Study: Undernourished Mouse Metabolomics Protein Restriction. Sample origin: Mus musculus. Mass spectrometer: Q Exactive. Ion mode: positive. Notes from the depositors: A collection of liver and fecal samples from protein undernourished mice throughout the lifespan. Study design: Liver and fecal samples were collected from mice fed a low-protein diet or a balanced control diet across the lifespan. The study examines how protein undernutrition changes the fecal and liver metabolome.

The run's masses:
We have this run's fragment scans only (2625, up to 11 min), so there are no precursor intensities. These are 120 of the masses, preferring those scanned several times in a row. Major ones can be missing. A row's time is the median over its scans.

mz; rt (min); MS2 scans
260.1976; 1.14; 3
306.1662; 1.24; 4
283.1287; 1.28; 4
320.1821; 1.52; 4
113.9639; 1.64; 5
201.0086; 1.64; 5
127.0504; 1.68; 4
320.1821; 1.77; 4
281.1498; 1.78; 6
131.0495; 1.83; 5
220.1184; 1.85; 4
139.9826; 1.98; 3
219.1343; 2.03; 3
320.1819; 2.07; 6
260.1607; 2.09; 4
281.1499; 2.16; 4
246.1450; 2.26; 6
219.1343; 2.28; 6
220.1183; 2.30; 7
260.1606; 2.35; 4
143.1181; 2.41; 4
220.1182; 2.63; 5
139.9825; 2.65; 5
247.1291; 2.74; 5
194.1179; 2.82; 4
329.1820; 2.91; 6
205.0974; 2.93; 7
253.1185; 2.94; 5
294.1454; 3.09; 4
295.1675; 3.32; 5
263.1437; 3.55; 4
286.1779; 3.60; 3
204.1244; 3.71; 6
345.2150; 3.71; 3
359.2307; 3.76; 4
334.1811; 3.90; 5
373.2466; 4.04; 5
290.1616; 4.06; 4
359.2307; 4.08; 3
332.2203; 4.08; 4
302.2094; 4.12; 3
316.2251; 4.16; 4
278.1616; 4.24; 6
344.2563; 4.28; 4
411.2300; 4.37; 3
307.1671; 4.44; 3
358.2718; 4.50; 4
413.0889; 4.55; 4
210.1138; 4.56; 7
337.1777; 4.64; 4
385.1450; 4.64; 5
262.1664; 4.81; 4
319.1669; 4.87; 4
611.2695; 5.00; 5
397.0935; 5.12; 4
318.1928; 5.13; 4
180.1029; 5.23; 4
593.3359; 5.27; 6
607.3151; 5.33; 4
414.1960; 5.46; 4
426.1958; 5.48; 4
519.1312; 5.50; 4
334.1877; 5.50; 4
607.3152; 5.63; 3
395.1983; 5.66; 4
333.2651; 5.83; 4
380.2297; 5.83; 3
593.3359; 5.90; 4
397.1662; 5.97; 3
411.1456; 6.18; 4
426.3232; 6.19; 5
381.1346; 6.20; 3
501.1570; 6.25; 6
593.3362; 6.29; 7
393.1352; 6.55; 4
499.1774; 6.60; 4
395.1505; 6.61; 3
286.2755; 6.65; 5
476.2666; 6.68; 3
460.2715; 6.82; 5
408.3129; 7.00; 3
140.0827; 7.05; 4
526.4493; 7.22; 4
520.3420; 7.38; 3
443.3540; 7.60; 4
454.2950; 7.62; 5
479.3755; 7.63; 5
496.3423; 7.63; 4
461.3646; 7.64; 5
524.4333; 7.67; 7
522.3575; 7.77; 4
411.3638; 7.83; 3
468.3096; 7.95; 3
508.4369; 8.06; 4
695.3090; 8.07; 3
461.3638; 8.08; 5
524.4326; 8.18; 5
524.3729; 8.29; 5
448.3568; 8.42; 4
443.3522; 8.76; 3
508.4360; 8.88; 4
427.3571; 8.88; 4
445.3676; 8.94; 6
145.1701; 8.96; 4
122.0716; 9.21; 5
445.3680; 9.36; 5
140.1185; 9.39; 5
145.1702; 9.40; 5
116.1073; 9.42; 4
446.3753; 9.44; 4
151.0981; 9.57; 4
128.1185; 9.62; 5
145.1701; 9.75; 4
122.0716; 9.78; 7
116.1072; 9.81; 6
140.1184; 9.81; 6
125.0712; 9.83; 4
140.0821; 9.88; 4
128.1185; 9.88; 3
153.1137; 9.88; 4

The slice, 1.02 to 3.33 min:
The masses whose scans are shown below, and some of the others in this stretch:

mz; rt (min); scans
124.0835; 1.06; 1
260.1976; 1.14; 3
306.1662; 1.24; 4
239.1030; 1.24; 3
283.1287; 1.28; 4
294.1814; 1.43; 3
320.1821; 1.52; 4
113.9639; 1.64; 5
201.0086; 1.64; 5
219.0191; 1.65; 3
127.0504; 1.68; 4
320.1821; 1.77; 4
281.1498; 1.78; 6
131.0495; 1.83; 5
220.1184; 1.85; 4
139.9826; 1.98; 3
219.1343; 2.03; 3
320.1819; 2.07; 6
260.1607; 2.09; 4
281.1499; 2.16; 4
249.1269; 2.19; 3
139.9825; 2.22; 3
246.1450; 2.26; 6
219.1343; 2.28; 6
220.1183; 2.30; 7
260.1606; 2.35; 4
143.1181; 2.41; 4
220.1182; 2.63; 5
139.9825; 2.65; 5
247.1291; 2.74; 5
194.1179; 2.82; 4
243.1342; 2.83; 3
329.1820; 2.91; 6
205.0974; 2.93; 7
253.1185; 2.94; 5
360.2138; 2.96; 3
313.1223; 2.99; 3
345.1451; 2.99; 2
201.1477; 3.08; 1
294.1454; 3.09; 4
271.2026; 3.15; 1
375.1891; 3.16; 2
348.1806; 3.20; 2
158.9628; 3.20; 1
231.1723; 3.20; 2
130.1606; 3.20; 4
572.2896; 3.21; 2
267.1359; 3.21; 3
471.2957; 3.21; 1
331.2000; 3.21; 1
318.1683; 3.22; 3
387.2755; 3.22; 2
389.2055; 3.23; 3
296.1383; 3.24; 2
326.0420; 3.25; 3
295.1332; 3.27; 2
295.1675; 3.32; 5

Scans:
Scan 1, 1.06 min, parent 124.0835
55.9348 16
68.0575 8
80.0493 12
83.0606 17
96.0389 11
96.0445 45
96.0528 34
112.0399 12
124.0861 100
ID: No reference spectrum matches. Formula: undetermined. Precursor loses C2H4 to 96.0528.

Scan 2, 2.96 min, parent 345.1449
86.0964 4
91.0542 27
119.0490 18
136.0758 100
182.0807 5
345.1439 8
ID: [M+H]+ of C18H20N2O5; a weak lead is Tyr-Tyr, NC(Cc1ccc(O)cc1)C(=O)NC(Cc1ccc(O)cc1)C(=O)O or something close to it. Likely class: Carboxylic acids and derivatives.
Peaks: 86.0964 C5H12N+; 91.0542 C7H7+; 119.0490 C8H7O+; 136.0758 C8H10NO+; 182.0807 C9H12NO3+; 345.1439 C18H21N2O5+ (precursor)

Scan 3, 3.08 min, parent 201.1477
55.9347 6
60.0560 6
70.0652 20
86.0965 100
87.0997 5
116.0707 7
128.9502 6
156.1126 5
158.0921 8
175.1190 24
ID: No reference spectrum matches. Formula: undetermined.

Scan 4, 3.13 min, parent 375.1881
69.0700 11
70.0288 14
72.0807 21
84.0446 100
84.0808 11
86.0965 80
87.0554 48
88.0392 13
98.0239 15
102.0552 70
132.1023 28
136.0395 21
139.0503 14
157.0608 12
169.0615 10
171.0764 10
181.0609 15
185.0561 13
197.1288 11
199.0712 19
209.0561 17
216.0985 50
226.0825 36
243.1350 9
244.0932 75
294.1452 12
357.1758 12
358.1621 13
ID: Ion C15H27N4O7+, likely [M+H]+ of C15H26N4O7; structure open.
Chance of each structure for C15H26N4O7 [M+H]+: Asn-Glu-Ile, CCC(C)C(NC(=O)C(CCC(=O)O)NC(=O)C(N)CC(N)=O)C(=O)O (0.07); Asn-Glu-Leu, CC(C)CC(NC(=O)C(CCC(=O)O)NC(=O)C(N)CC(N)=O)C(=O)O (0.06); not listed (0.87)
Peaks: 69.0700 C5H9+; 70.0288 C3H4NO+; 72.0807 C4H10N+; 84.0446 C4H6NO+; 84.0808 C5H10N+; 86.0965 C5H12N+; 87.0554 C3H7N2O+; 88.0392 C3H6NO2+; 98.0239 C4H4NO2+; 102.0552 C4H8NO2+; 132.1023 C6H14NO2+; 136.0395 C7H6NO2+; 139.0503 C6H7N2O2+; 157.0608 C6H9N2O3+; 169.0615 C7H9N2O3+; 171.0764 C7H11N2O3+; 181.0609 C8H9N2O3+; 185.0561 C7H9N2O4+; 197.1288 C10H17N2O2+; 199.0712 C8H11N2O4+; 216.0985 C8H14N3O4+; 226.0825 C9H12N3O4+; 243.1350 C11H19N2O4+; 244.0932 C9H14N3O5+; 294.1452 C14H20N3O4+; 357.1758 C15H25N4O6+ (H2O lost); 358.1621 C15H24N3O7+ (NH3 lost)

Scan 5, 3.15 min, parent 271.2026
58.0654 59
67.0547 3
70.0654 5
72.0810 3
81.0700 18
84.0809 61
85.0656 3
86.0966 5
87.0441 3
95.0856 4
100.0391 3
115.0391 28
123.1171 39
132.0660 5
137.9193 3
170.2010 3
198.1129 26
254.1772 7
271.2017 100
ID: Ion C14H27N2O3+, likely [M+H]+ of C14H26N2O3; structure open.
Chance of each structure for C14H26N2O3 [M+H]+: COC(=O)CCC(=O)NC1CC(C)(C)NC(C)(C)C1 (0.19); CC1(C)CC(NC(=O)CCCC(=O)O)CC(C)(C)N1 (0.13); not listed (0.68)
Peaks: 58.0654 C3H8N+; 67.0547 C5H7+; 70.0654 C4H8N+; 72.0810 C4H10N+; 81.0700 C6H9+; 84.0809 C5H10N+; 85.0656 C5H9O+; 86.0966 C5H12N+; 87.0441 C4H7O2+; 95.0856 C7H11+; 100.0391 C4H6NO2+; 115.0391 C5H7O3+; 123.1171 C9H15+; 132.0660 C5H10NO3+; 198.1129 C10H16NO3+ (C4H11N lost); 254.1772 C14H24NO3+ (NH3 lost); 271.2017 C14H27N2O3+ (precursor)

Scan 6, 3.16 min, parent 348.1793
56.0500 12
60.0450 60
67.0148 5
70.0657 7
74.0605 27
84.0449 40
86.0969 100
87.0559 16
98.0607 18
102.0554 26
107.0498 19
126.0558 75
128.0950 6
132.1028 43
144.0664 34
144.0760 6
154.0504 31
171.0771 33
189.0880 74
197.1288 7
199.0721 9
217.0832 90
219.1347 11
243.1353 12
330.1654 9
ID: [M+H]+ of C14H25N3O7; a weak lead is Ser-Glu-Ile, CCC(C)C(NC(=O)C(CCC(=O)O)NC(=O)C(N)CO)C(=O)O or something close to it.
Chance of each structure for C14H25N3O7 [M+H]+: Ser-Glu-Ile, CCC(C)C(NC(=O)C(CCC(=O)O)NC(=O)C(N)CO)C(=O)O (0.12); Ser-Glu-Leu, CC(C)CC(NC(=O)C(CCC(=O)O)NC(=O)C(N)CO)C(=O)O (0.12); not listed (0.76)
Peaks: 56.0500 C3H6N+; 60.0450 C2H6NO+; 70.0657 C4H8N+; 74.0605 C3H8NO+; 84.0449 C4H6NO+; 86.0969 C5H12N+; 87.0559 C3H7N2O+; 98.0607 C5H8NO+; 102.0554 C4H8NO2+; 107.0498 C7H7O+; 126.0558 C6H8NO2+; 132.1028 C6H14NO2+; 144.0664 C6H10NO3+; 144.0760 C5H10N3O2+; 154.0504 C7H8NO3+; 171.0771 C7H11N2O3+; 189.0880 C7H13N2O4+; 197.1288 C10H17N2O2+; 199.0721 C8H11N2O4+; 217.0832 C8H13N2O5+; 219.1347 C9H19N2O4+; 243.1353 C11H19N2O4+; 330.1654 C14H24N3O6+ (H2O lost)

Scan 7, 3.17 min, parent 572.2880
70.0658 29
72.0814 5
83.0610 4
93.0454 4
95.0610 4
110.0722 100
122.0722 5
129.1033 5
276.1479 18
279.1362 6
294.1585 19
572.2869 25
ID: Ion C27H38N7O7+, likely [M+H]+ of C27H37N7O7; structure open. Likely class: Polypeptides.
Chance of each structure for C27H37N7O7 [M+H]+: CC(C)C(NC(=O)CN)C(=O)NC(Cc1cnc[nH]1)C(=O)N1CCCC1C(=O)NC(Cc1ccc(O)cc1)C(=O)O (in silico) (0.22); not listed (0.78)
Peaks: 70.0658 C4H8N+; 72.0814 C4H10N+; 83.0610 C4H7N2+; 93.0454 C5H5N2+; 95.0610 C5H7N2+; 110.0722 C5H8N3+; 122.0722 C6H8N3+; 129.1033 C6H13N2O+; 572.2869 C27H38N7O7+ (precursor)

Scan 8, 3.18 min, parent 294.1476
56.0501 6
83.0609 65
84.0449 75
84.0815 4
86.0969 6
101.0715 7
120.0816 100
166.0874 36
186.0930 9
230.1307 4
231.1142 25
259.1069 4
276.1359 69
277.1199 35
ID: [M+H]+ of C14H19N3O4; a weak lead is Gln-Phe, NC(=O)CCC(N)C(=O)NC(Cc1ccccc1)C(=O)O or something close to it.
Peaks: 56.0501 C3H6N+; 83.0609 C4H7N2+; 84.0449 C4H6NO+; 84.0815 C5H10N+; 86.0969 C5H12N+; 101.0715 C4H9N2O+; 120.0816 C8H10N+; 166.0874 C9H12NO2+; 186.0930 C12H12NO+; 230.1307 C13H16N3O+ (CH2O2 + H2O lost); 231.1142 C13H15N2O2+ (CH5NO2 lost); 259.1069 C14H15N2O3+ (H2O + NH3 lost); 276.1359 C14H18N3O3+ (H2O lost); 277.1199 C14H17N2O4+ (NH3 lost)

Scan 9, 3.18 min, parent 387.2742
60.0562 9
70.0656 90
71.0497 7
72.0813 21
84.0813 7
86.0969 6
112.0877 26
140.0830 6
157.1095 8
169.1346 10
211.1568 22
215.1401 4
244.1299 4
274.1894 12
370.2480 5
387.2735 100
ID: Ion C17H35N6O4+, likely [M+H]+ of C17H34N6O4; structure open. Likely class: Polypeptides. A better scan would help confirm this.
Chance of each structure for C17H34N6O4 [M+H]+: Arg-Val-Ile, CCC(C)C(NC(=O)C(NC(=O)C(N)CCCN=C(N)N)C(C)C)C(=O)O (0.15); Arg-Val-Leu, CC(C)CC(NC(=O)C(NC(=O)C(N)CCCN=C(N)N)C(C)C)C(=O)O (0.09); not listed (0.76)
Peaks: 70.0656 C4H8N+; 71.0497 C4H7O+; 72.0813 C4H10N+; 84.0813 C5H10N+; 86.0969 C5H12N+; 112.0877 C5H10N3+; 140.0830 C6H10N3O+; 157.1095 C6H13N4O+; 169.1346 C9H17N2O+; 211.1568 C10H19N4O+; 215.1401 C10H19N2O3+; 244.1299 C10H18N3O4+; 274.1894 C11H24N5O3+; 370.2480 C17H32N5O4+ (NH3 lost); 387.2735 C17H35N6O4+ (precursor)

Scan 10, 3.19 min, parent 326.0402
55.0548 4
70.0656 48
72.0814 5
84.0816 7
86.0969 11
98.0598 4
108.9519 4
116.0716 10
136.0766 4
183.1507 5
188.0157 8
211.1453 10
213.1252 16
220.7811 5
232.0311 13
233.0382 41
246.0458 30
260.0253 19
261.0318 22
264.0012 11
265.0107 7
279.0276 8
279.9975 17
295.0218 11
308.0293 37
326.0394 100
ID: Tentatively Urothion, CSc1c(C(O)CO)sc2nc3nc(N)[nH]c(=O)c3nc12 (C11H11N5O3S2, [M+H]+).
Chance of each structure for C11H11N5O3S2 [M+H]+: Urothion, CSc1c(C(O)CO)sc2nc3nc(N)[nH]c(=O)c3nc12 (0.70); not listed (0.30)
Peaks: 55.0548 C4H7+; 70.0656 C4H8N+; 98.0598 C5H8NO+; 136.0766 C8H10NO+; 246.0458 C10H8N5OS+ (CH4O2S lost); 260.0253 C10H6N5O2S+; 264.0012 C9H6N5OS2+ (C2H6O2 lost); 279.9975 C9H6N5O2S2+ (C2H6O lost); 308.0293 C11H10N5O2S2+ (H2O lost); 326.0394 C11H12N5O3S2+ (precursor)

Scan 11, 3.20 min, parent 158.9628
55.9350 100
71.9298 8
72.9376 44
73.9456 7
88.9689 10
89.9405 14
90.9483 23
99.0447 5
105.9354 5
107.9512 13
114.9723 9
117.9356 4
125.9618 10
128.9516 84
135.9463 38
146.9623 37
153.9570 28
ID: Likely salt cluster ion.

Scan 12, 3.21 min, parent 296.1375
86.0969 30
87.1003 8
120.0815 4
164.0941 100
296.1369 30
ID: Ion C12H18N5O4+, likely [M+H]+ of C12H17N5O4; structure open. Likely class: Purine nucleosides.
Chance of each structure for C12H17N5O4 [M+H]+: N6,N6-Dimethyladenosine, CN(C)c1ncnc2c1ncn2C1OC(CO)C(O)C1O (0.21); n6-ethyladenosine, CCNc1ncnc2c1ncn2C1OC(CO)C(O)C1O (0.04); not listed (0.75)
Peaks: 86.0969 C5H12N+; 120.0815 C8H10N+; 164.0941 C7H10N5+; 296.1369 C12H18N5O4+ (precursor)

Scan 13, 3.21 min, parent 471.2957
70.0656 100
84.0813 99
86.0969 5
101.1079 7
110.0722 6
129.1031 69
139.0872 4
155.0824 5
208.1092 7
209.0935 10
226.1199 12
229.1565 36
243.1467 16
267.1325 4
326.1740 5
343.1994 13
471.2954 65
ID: Ion C21H39N6O6+, likely [M+H]+ of C21H38N6O6; structure open.
Peaks: 70.0656 C4H8N+; 84.0813 C5H10N+; 86.0969 C5H12N+; 101.1079 C5H13N2+; 110.0722 C5H8N3+; 129.1031 C6H13N2O+; 139.0872 C7H11N2O+; 155.0824 C7H11N2O2+; 208.1092 C10H14N3O2+; 209.0935 C10H13N2O3+; 226.1199 C10H16N3O3+; 229.1565 C11H21N2O3+; 243.1467 C10H19N4O3+; 343.1994 C15H27N4O5+; 471.2954 C21H39N6O6+ (precursor)

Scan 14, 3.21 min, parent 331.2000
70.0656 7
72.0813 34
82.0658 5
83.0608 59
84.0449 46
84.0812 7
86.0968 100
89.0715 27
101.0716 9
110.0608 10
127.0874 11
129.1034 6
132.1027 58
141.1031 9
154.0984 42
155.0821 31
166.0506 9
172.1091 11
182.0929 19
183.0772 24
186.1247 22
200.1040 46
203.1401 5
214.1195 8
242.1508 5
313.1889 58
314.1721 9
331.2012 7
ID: Ion C14H27N4O5+, likely [M+H]+ of C14H26N4O5; structure open.
Chance of each structure for C14H26N4O5 [M+H]+: Gln-Ala-Leu, CC(C)CC(NC(=O)C(C)NC(=O)C(N)CCC(N)=O)C(=O)O (0.11); not listed (0.89)
Peaks: 70.0656 C4H8N+; 72.0813 C4H10N+; 82.0658 C5H8N+; 83.0608 C4H7N2+; 84.0449 C4H6NO+; 84.0812 C5H10N+; 86.0968 C5H12N+; 89.0715 C3H9N2O+; 101.0716 C4H9N2O+; 110.0608 C6H8NO+; 127.0874 C6H11N2O+; 129.1034 C6H13N2O+; 132.1027 C6H14NO2+; 141.1031 C7H13N2O+; 154.0984 C7H12N3O+; 155.0821 C7H11N2O2+; 166.0506 C8H8NO3+; 172.1091 C7H14N3O2+; 182.0929 C8H12N3O2+; 183.0772 C8H11N2O3+; 186.1247 C8H16N3O2+; 200.1040 C8H14N3O3+; 203.1401 C9H19N2O3+; 214.1195 C9H16N3O3+; 242.1508 C11H20N3O3+ (C3H7NO2 lost); 313.1889 C14H25N4O4+ (H2O lost); 314.1721 C14H24N3O5+ (NH3 lost); 331.2012 C14H27N4O5+ (precursor)

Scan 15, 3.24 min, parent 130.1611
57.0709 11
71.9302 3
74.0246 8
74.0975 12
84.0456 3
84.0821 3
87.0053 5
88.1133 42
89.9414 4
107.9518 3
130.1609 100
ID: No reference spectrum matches. Formula: undetermined. Precursor loses C3H6 to 88.1133, C4H8 to 74.0975. By mass alone: 88.1133 C5H14N+, 74.0975 C4H12N+, 57.0709 C4H9+.

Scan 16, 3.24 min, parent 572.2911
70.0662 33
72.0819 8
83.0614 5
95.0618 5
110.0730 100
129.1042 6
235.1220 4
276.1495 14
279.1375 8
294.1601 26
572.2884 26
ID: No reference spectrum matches. Formula: undetermined. By mass alone: 83.0614 C4H7N2+, 72.0819 C4H10N+, 70.0662 C4H8N+. Often a marker: 70.0662 (proline immonium); isomers are possible.

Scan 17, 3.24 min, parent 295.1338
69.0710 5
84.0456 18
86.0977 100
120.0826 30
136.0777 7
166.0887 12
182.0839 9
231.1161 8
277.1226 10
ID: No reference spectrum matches. Formula: undetermined. By mass alone: 86.0977 C5H12N+, 84.0456 C4H6NO+, 69.0710 C5H9+. Often a marker: 86.0977 (leucine or isoleucine immonium), 84.0456 (glutamate or glutamine fragment); isomers are possible.

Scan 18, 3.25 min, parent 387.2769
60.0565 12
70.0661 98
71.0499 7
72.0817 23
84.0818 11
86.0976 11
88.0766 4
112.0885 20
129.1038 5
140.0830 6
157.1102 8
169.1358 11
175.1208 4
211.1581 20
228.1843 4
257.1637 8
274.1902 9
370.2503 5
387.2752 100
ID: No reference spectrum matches. Candidate ion formulas, none certain: C22H35N4O2+ 0.68. The first would be C22H34N4O2 as [M+H]+. If C22H35N4O2+: assigned ions: 370.2503 C22H32N3O2+, 274.1902 C16H24N3O+, 257.1637 C16H21N2O+, 175.1208 C6H15N4O2+, 140.0830 C6H10N3O+, 129.1038 C6H13N2O+, 88.0766 C4H10NO+, 86.0976 C5H12N+, 84.0818 C5H10N+, 72.0817 C4H10N+, 71.0499 C4H7O+, 70.0661 C4H8N+.

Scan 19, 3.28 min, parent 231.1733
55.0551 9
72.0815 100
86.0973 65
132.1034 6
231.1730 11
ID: Ion C11H23N2O3+, likely [M+H]+ of C11H22N2O3; structure open. A better scan would help confirm this.
Peaks: 55.0551 C4H7+; 72.0815 C4H10N+; 86.0973 C5H12N+; 132.1034 C6H14NO2+ (C5H9NO lost); 231.1730 C11H23N2O3+ (precursor)

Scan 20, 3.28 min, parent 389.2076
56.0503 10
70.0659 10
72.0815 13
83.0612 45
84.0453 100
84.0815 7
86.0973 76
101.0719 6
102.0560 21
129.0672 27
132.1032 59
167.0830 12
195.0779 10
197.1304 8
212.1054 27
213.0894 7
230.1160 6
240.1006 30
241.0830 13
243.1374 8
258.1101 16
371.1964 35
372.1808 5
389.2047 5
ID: [M+H]+ of C16H28N4O7; a weak lead is Gln-Glu-Leu, CC(C)CC(NC(=O)C(CCC(=O)O)NC(=O)C(N)CCC(N)=O)C(=O)O or something close to it. Likely class: Carboxylic acids and derivatives.
Chance of each structure for C16H28N4O7 [M+H]+: Gln-Glu-Leu, CC(C)CC(NC(=O)C(CCC(=O)O)NC(=O)C(N)CCC(N)=O)C(=O)O (0.34); Gln-Glu-Ile, CCC(C)C(NC(=O)C(CCC(=O)O)NC(=O)C(N)CCC(N)=O)C(=O)O (0.09); Glu-Gln-Leu, CC(C)CC(NC(=O)C(CCC(N)=O)NC(=O)C(N)CCC(=O)O)C(=O)O (0.08); not listed (0.49)
Peaks: 56.0503 C3H6N+; 70.0659 C4H8N+; 72.0815 C4H10N+; 83.0612 C4H7N2+; 84.0453 C4H6NO+; 84.0815 C5H10N+; 86.0973 C5H12N+; 101.0719 C4H9N2O+; 102.0560 C4H8NO2+; 129.0672 C5H9N2O2+; 132.1032 C6H14NO2+; 167.0830 C8H11N2O2+; 195.0779 C9H11N2O3+; 197.1304 C10H17N2O2+; 213.0894 C9H13N2O4+; 241.0830 C10H13N2O5+; 258.1101 C10H16N3O5+; 371.1964 C16H27N4O6+ (H2O lost); 372.1808 C16H26N3O7+ (NH3 lost); 389.2047 C16H29N4O7+ (precursor)

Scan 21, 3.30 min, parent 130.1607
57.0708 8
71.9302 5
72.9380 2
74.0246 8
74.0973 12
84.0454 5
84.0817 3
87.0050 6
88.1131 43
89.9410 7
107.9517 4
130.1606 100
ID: Best ion formula, uncertain: C8H20N+. A better scan would help confirm this.
Peaks: 57.0708 C4H9+ (C4H11N lost); 74.0973 C4H12N+ (C4H8 lost); 88.1131 C5H14N+ (C3H6 lost); 130.1606 C8H20N+ (precursor)

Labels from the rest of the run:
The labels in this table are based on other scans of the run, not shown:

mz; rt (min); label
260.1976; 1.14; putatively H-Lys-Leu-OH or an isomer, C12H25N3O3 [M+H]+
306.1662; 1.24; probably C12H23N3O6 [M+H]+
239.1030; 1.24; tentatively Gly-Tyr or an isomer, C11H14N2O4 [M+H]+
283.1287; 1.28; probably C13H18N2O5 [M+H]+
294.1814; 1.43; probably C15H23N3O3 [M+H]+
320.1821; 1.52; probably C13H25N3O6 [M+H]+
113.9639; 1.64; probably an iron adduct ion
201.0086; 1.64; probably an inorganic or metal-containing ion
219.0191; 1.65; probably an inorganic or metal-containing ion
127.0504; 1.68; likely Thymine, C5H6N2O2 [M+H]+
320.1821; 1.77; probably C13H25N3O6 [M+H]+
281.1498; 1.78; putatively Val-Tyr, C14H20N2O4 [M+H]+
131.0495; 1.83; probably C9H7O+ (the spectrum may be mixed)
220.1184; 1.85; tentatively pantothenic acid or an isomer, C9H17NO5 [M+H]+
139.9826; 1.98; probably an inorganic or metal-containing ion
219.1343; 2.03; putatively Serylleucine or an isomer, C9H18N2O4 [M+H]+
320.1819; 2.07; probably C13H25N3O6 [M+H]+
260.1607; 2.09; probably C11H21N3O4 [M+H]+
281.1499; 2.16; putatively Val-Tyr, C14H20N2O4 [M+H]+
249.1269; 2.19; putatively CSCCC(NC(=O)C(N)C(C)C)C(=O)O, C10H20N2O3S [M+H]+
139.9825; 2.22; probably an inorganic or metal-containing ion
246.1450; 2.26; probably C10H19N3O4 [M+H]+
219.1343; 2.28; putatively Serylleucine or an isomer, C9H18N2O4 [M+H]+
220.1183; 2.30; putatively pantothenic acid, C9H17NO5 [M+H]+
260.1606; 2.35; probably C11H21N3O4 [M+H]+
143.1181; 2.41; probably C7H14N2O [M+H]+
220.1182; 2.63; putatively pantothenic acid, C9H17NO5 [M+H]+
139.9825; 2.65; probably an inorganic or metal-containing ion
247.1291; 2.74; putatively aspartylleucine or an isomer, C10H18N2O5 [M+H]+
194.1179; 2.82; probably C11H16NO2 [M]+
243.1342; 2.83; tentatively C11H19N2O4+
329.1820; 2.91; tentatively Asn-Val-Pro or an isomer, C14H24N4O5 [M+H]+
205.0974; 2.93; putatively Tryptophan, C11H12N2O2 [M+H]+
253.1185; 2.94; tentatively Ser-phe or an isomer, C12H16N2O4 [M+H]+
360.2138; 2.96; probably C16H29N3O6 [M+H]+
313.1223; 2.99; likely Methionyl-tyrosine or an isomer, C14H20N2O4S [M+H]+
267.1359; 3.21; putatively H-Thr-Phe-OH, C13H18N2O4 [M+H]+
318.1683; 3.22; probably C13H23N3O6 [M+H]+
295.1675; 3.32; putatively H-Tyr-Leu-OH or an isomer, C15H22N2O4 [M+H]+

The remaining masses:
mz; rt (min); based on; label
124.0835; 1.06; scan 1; unknown
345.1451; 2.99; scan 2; tentatively Tyr-Tyr or an isomer, C18H20N2O5 [M+H]+
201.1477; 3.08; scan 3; unknown
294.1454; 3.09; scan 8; tentatively Gln-Phe or an isomer, C14H19N3O4 [M+H]+
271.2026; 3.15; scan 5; probably C14H26N2O3 [M+H]+
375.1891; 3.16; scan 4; probably C15H26N4O7 [M+H]+
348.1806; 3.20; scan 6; tentatively Ser-Glu-Ile or an isomer, C14H25N3O7 [M+H]+
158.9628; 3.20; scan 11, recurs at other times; probably a salt cluster ion (perhaps background, or a peak's tail)
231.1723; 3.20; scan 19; probably C11H22N2O3 [M+H]+
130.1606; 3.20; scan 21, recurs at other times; tentatively C8H20N+ (perhaps background, or a peak's tail)
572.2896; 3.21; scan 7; probably C27H37N7O7 [M+H]+
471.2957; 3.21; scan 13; probably C21H38N6O6 [M+H]+
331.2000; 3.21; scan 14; probably C14H26N4O5 [M+H]+
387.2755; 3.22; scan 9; probably C17H34N6O4 [M+H]+
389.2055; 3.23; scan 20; tentatively Gln-Glu-Leu or an isomer, C16H28N4O7 [M+H]+
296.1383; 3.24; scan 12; probably C12H17N5O4 [M+H]+
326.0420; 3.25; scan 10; tentatively Urothion, C11H11N5O3S2 [M+H]+
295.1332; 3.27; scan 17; unknown